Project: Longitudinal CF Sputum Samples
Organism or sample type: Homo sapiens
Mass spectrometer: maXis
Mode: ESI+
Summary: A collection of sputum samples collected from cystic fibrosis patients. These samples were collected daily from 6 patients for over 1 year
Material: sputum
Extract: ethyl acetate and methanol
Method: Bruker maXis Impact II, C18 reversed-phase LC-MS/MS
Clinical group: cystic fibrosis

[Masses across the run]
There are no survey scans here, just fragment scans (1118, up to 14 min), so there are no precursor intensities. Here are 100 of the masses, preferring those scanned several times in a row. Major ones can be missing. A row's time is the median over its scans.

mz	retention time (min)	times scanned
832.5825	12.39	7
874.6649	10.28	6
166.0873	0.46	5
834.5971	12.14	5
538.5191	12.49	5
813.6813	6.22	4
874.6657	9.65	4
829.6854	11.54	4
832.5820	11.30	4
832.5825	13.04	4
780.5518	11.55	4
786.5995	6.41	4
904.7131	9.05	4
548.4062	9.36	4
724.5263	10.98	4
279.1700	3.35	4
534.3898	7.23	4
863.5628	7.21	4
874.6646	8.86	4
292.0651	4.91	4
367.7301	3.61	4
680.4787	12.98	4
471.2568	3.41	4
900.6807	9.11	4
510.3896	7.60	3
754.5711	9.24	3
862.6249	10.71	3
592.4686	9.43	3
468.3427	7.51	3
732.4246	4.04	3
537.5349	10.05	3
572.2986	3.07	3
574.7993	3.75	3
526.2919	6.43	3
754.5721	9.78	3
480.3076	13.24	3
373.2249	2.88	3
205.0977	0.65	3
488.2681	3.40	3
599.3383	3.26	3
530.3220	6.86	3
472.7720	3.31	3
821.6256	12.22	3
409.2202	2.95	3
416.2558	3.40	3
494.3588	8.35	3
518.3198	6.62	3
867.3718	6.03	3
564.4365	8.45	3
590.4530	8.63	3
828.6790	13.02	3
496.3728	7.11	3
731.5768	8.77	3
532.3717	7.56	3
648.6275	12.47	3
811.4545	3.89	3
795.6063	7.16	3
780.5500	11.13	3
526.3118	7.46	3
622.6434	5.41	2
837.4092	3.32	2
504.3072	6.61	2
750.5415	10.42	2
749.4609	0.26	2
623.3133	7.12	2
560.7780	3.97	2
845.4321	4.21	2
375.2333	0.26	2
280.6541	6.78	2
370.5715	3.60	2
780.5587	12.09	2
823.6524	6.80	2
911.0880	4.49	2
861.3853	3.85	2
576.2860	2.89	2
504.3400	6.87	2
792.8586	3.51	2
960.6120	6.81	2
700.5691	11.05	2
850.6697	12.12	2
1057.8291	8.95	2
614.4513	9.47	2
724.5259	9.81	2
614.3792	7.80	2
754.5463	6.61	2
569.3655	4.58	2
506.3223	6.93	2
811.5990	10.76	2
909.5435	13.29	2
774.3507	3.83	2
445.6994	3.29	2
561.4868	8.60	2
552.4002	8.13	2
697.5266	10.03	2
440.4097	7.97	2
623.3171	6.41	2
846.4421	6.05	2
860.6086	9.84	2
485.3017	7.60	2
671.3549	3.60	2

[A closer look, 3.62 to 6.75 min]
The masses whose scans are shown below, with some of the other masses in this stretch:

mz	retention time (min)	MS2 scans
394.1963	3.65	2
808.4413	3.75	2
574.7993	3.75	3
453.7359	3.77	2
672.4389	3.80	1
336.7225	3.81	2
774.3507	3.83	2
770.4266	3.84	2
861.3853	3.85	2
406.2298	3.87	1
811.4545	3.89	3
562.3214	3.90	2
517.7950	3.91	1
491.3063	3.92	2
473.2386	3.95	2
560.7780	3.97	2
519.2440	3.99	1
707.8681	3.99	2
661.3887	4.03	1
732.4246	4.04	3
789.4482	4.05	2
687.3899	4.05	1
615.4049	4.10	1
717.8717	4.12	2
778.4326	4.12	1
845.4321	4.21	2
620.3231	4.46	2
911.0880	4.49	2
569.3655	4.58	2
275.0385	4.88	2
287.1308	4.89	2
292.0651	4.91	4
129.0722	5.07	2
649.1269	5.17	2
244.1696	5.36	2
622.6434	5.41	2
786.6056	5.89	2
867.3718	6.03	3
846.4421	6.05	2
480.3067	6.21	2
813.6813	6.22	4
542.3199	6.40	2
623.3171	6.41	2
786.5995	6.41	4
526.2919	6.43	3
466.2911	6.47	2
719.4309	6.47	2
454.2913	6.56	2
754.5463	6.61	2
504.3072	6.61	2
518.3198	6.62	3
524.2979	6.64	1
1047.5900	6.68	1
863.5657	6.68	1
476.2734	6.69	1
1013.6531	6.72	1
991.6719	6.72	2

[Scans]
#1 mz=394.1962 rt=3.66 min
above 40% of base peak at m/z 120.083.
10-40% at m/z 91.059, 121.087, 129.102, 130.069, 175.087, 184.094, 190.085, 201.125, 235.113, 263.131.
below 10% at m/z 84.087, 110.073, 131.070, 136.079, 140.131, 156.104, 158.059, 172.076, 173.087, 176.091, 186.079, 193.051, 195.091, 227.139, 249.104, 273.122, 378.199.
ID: The ion is C19H28N3O6+. This scan alone may not settle the call.

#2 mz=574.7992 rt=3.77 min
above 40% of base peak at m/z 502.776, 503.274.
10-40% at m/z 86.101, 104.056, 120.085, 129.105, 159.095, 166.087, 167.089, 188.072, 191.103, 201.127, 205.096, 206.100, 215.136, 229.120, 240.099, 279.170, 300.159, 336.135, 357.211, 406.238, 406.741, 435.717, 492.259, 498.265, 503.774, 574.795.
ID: Fragments with one fitting formula: 166.087 C9H12NO2+.

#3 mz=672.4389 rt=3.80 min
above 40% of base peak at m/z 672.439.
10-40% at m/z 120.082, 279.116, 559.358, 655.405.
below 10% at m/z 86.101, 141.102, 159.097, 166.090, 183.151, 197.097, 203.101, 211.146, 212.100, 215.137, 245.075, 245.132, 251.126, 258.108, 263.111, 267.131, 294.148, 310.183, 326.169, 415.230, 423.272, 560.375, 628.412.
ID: Fragments with one fitting formula: 120.082 C8H10N+. Often a marker: 120.082 (phenylalanine immonium); isomers are possible.

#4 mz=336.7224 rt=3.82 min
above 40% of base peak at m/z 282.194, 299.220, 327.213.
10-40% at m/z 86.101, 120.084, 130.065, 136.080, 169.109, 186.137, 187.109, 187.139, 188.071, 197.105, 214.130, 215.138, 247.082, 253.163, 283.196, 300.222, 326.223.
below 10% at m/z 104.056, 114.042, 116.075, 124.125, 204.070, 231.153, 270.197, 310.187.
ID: Fragments with one fitting formula: 130.065 C9H8N+.

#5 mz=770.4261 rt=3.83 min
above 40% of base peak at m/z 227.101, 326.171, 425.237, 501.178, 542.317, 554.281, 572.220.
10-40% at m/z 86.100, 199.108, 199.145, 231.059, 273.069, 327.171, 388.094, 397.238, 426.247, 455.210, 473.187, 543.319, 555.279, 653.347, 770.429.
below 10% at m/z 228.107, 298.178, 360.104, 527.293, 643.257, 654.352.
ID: Likely formula C35H59N7O12 ([M+H]+, ion C35H60N7O12+).
Fragment ions: 199.108 C9H15N2O3+; 199.145 C10H19N2O2+; 227.101 C10H15N2O4+; 327.171 C19H23N2O3+; 473.187 C19H29N4O10+; 501.178 C20H29N4O11+; 572.220 C23H34N5O12+; 653.347 C30H49N6O10+; 770.429 C35H60N7O12+ (precursor)

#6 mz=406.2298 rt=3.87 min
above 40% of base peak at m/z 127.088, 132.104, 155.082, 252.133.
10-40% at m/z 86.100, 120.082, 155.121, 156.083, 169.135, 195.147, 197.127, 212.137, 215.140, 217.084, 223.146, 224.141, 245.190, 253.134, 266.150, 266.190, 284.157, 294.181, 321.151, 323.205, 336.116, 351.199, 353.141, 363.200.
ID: Fragments with one fitting formula: 120.082 C8H10N+.

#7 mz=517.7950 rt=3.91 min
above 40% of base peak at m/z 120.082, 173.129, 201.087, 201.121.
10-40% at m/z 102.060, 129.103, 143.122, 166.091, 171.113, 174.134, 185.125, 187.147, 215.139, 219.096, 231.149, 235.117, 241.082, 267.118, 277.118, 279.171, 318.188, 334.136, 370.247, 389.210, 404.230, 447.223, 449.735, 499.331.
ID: Precursor loses C5H8 to 449.735. Fragments with one fitting formula: 129.103 C6H13N2O+.

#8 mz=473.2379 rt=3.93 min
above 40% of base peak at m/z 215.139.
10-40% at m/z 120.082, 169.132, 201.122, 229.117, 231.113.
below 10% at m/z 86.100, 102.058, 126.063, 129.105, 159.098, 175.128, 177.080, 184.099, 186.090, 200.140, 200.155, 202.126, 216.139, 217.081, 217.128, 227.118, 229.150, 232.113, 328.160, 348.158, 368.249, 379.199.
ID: Likely formula C24H32N4O6 ([M+H]+, ion C24H33N4O6+).
Candidates, with the chance of each: CC(C)C(NC(=O)C1CCCN1C(=O)C(Cc1ccccc1)NC(=O)C1CCC(=O)N1)C(=O)O as [M+H]+ (in silico) (17%); CC(C)C(NC(=O)C1CCCN1C(=O)C(Cc1ccccc1)NC(=O)C(N)CCC(=O)O)C(=O)O as [M+H-H2O]+ (in silico) (3%); not listed (80%)
Fragment ions: 169.132 C9H17N2O+; 200.140 C9H18N3O2+; 201.122 C9H17N2O3+; 215.139 C10H19N2O3+; 216.139 C14H18NO+; 229.117 C10H17N2O4+; 231.113 C13H15N2O2+; 232.113 C17H14N+

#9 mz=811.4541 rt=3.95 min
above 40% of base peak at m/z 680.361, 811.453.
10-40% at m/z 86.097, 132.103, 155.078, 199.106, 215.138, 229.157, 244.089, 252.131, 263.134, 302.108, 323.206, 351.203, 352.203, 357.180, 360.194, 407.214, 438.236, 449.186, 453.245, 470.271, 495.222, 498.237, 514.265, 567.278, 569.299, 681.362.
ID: Fragments with one fitting formula: 132.103 C6H14NO2+, 86.097 C5H12N+. Often a marker: 86.097 (leucine or isoleucine immonium); isomers are possible.

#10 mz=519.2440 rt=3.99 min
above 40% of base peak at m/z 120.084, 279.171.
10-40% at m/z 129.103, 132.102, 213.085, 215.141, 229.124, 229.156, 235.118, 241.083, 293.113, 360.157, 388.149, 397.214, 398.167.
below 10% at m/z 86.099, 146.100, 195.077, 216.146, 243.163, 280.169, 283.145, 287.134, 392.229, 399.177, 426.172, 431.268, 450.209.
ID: Best ion formula, uncertain: C25H35N4O8+.
Candidates for C25H36N4O9 [M+H-H2O]+, with the chance of each: CCC(C)C(NC(=O)C(CCC(=O)O)NC(=O)C(CCC(=O)O)NC(=O)C(N)Cc1ccccc1)C(=O)O (15%); not listed (85%)
Fragment ions: 129.103 C6H13N2O+; 132.102 C6H14NO2+; 195.077 C9H11N2O3+; 229.156 C11H21N2O3+; 241.083 C10H13N2O5+; 279.171 C15H23N2O3+; 280.169 C19H22NO+; 283.145 C17H19N2O2+; 287.134 C11H19N4O5+; 293.113 C14H17N2O5+; 388.149 C19H22N3O6+; 397.214 C23H29N2O4+; 431.268 C23H35N4O4+ (loss of C2O4); 450.209 C23H32NO8+ (loss of C2H3N3)

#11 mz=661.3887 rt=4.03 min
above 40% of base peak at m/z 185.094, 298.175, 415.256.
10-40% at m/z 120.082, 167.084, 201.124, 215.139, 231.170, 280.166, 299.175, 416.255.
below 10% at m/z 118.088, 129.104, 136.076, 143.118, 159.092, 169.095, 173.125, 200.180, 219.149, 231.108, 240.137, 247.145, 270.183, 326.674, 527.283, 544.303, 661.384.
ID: Likely formula C33H52N6O8 ([M+H]+, ion C33H53N6O8+).
Candidates for C33H52N6O8 [M+H]+, with the chance of each: CC(C)CC(NC(=O)C(CO)NC(=O)C1CCCN1C(=O)C(Cc1ccccc1)NC(=O)C(N)C(C)C)C(=O)NC(C(=O)O)C(C)C (in silico) (12%); not listed (88%)
Fragment ions: 120.082 C8H10N+; 136.076 C8H10NO+; 143.118 C7H15N2O+; 159.092 C10H11N2+; 201.124 C9H17N2O3+; 215.139 C10H19N2O3+; 219.149 C13H19N2O+; 231.108 C8H15N4O4+; 231.170 C11H23N2O3+; 247.145 C14H19N2O2+; 280.166 C14H22N3O3+; 298.175 C14H24N3O4+; 299.175 C18H23N2O2+; 416.255 C23H34N3O4+; 544.303 C29H42N3O7+; 661.384 C33H53N6O8+ (precursor)

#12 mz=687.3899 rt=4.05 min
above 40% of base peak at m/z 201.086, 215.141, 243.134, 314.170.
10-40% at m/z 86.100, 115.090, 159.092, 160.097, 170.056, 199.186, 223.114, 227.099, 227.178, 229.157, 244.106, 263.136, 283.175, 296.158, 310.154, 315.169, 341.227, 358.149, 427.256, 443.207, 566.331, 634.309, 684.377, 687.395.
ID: Likely formula C31H54N6O11 ([M+H]+, ion C31H55N6O11+). This scan alone may not settle the call.
Fragment ions: 159.092 C10H11N2+; 160.097 C7H14NO3+; 170.056 C6H8N3O3+; 201.086 C8H13N2O4+; 227.099 C5H15N4O6+; 227.178 C17H23+; 310.154 C18H20N3O2+; 314.170 C14H24N3O5+; 315.169 C18H23N2O3+; 443.207 C14H31N6O10+; 687.395 C31H55N6O11+ (precursor)

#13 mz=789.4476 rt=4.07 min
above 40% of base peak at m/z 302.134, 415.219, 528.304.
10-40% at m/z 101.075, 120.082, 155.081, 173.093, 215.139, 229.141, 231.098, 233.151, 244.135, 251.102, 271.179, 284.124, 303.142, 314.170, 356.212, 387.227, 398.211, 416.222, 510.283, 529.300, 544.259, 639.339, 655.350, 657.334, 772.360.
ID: Best ion formula, uncertain: C38H61N8O10+. This scan alone may not settle the call.
Fragment ions: 120.082 C8H10N+; 155.081 C7H11N2O2+; 173.093 C7H13N2O3+; 215.139 C10H19N2O3+; 271.179 C17H23N2O+; 544.259 C23H38N5O10+

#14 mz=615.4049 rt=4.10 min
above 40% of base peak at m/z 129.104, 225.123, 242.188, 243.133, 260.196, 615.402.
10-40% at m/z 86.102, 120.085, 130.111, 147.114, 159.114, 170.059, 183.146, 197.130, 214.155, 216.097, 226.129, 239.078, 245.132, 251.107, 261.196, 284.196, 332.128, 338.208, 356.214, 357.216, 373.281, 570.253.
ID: Best ion formula, uncertain: C29H55N6O8+. Likely class: Carboxylic acids and derivatives.
Candidates for C29H54N6O8 [M+H]+, with the chance of each: CCC(C)C(N)C(=O)NC(CCC(=O)O)C(=O)NC(C(=O)NC(CCCCN)C(=O)NC(C(=O)O)C(C)CC)C(C)CC (in silico) (5%); CC(C)CC(N)C(=O)NC(CCC(=O)O)C(=O)NC(CC(C)C)C(=O)NC(CC(C)C)C(=O)NC(CCCCN)C(=O)O (4%); CCC(C)C(NC(=O)C(CC(C)C)NC(=O)CCC(N)C(=O)O)C(=O)NC(C(=O)NC(CCCCN)C(=O)O)C(C)CC (in silico) (3%); not listed (88%)
Fragment ions: 147.114 C6H15N2O2+; 214.155 C10H20N3O2+; 216.097 C8H14N3O4+; 225.123 C11H17N2O3+; 245.132 C19H17+; 251.107 C17H15O2+; 260.196 C12H26N3O3+; 261.196 C16H25N2O+; 284.196 C14H26N3O3+; 332.128 C21H18NO3+; 338.208 C17H28N3O4+; 356.214 C12H30N5O7+; 373.281 C18H37N4O4+; 615.402 C29H55N6O8+ (precursor)

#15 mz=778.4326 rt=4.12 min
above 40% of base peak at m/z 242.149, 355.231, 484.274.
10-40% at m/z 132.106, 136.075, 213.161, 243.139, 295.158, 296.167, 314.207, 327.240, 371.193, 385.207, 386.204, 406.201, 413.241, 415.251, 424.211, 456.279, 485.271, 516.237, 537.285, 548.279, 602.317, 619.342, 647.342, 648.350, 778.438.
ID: Likely formula C37H59N7O11 ([M+H]+, ion C37H60N7O11+).
Fragment ions: 136.075 C8H10NO+; 242.149 C11H20N3O3+; 296.167 C8H22N7O5+; 778.438 C37H60N7O11+ (precursor)

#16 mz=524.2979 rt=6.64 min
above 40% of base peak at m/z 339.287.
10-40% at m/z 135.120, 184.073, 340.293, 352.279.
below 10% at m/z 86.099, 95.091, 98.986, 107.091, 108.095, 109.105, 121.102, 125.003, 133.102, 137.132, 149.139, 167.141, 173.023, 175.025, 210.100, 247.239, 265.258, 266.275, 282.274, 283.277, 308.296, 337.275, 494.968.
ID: A weak lead: LPS 18:1, C24H46NO9P, [M+H]+.
Fragment ions: 121.102 C9H13+; 137.132 C10H17+; 337.275 C21H37O3+; 339.287 C21H39O3+

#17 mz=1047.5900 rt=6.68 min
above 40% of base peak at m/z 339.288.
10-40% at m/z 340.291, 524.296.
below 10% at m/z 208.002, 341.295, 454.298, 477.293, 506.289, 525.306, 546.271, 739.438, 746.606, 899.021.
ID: Elutes with scan 16, and together they fit one molecule, C24H46NO9P, as [M+H]+ there and [2M+H]+ here. So this ion is probably C48H93N2O18P2+.
Fragment ions: 339.288 C21H39O3+

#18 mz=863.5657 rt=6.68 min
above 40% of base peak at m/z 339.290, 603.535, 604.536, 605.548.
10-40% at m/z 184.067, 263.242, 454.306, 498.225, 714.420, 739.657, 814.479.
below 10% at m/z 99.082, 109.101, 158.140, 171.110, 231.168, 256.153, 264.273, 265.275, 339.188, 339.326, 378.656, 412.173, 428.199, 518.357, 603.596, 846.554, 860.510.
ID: Best ion formula, uncertain: C45H84O13P+.
Fragment ions: 109.101 C8H13+; 339.290 C21H39O3+; 339.326 C22H43O2+; 603.535 C39H71O4+; 605.548 C39H73O4+

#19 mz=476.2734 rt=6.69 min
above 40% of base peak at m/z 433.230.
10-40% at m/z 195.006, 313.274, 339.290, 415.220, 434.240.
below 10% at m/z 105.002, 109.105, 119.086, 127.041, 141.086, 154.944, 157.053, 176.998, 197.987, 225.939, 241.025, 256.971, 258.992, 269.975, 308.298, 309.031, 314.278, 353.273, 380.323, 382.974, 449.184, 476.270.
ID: Probably LPE 16:0, C21H44NO7P, as [M+Na]+.
Fragment ions: 119.086 C9H11+; 313.274 C19H37O3+; 415.220 C19H37NaO6P+ (loss of C2H7NO); 433.230 C19H39NaO7P+ (loss of C2H5N); 476.270 C21H44NNaO7P+ (precursor)

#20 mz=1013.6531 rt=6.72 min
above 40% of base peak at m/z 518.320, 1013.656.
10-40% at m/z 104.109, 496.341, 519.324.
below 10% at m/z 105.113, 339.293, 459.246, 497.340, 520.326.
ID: Best ion formula, uncertain: C48H100N2NaO14P2+.

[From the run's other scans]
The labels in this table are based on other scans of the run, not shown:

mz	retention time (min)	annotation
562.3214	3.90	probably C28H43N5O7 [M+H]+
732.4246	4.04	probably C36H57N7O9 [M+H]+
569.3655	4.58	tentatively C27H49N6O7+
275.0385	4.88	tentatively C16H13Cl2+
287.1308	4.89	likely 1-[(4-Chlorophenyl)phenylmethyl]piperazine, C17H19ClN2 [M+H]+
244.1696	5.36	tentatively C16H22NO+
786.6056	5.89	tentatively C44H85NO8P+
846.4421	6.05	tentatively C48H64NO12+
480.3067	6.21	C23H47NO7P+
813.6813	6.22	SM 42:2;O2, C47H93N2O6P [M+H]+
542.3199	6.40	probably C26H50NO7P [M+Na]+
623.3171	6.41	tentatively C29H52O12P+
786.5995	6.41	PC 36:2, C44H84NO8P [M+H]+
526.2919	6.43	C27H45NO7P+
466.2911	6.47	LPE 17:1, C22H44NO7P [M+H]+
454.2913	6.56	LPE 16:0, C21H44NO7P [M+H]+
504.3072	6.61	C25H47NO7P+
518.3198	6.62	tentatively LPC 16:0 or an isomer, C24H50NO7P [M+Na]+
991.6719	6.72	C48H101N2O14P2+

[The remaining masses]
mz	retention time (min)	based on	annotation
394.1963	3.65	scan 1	probably C19H28N3O6+
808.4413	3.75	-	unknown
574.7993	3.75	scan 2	unknown
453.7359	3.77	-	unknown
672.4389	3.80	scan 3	unknown
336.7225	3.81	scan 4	unknown
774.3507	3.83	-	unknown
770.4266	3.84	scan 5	probably C35H59N7O12 [M+H]+
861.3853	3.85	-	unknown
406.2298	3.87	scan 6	unknown
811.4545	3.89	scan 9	unknown
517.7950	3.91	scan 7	unknown
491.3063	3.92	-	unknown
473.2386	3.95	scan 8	probably C24H32N4O6 [M+H]+
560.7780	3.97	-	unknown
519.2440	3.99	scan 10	tentatively C25H35N4O8+
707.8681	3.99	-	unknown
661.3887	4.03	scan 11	probably C33H52N6O8 [M+H]+
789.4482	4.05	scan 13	tentatively C38H61N8O10+
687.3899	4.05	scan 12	probably C31H54N6O11 [M+H]+
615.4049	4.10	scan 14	tentatively C29H55N6O8+
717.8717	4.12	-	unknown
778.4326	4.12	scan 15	probably C37H59N7O11 [M+H]+
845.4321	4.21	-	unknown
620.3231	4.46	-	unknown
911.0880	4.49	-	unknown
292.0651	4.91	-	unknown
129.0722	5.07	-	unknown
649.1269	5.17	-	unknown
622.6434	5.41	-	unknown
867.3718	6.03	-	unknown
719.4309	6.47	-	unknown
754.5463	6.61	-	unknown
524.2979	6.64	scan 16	tentatively LPS 18:1, C24H46NO9P [M+H]+
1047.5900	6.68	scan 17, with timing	probably [2M+H]+ of the molecule that gives 524.2979 (tentatively LPS 18:1)
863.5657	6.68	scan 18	tentatively C45H84O13P+
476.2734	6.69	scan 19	likely LPE 16:0, C21H44NO7P [M+Na]+
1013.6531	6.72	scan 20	tentatively C48H100N2NaO14P2+

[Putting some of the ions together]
- At 6.64 min, 2 masses probably come from one molecule, tentatively LPS 18:1 (C24H46NO9P): 524.2979 [M+H]+ and 1047.5900 [2M+H]+.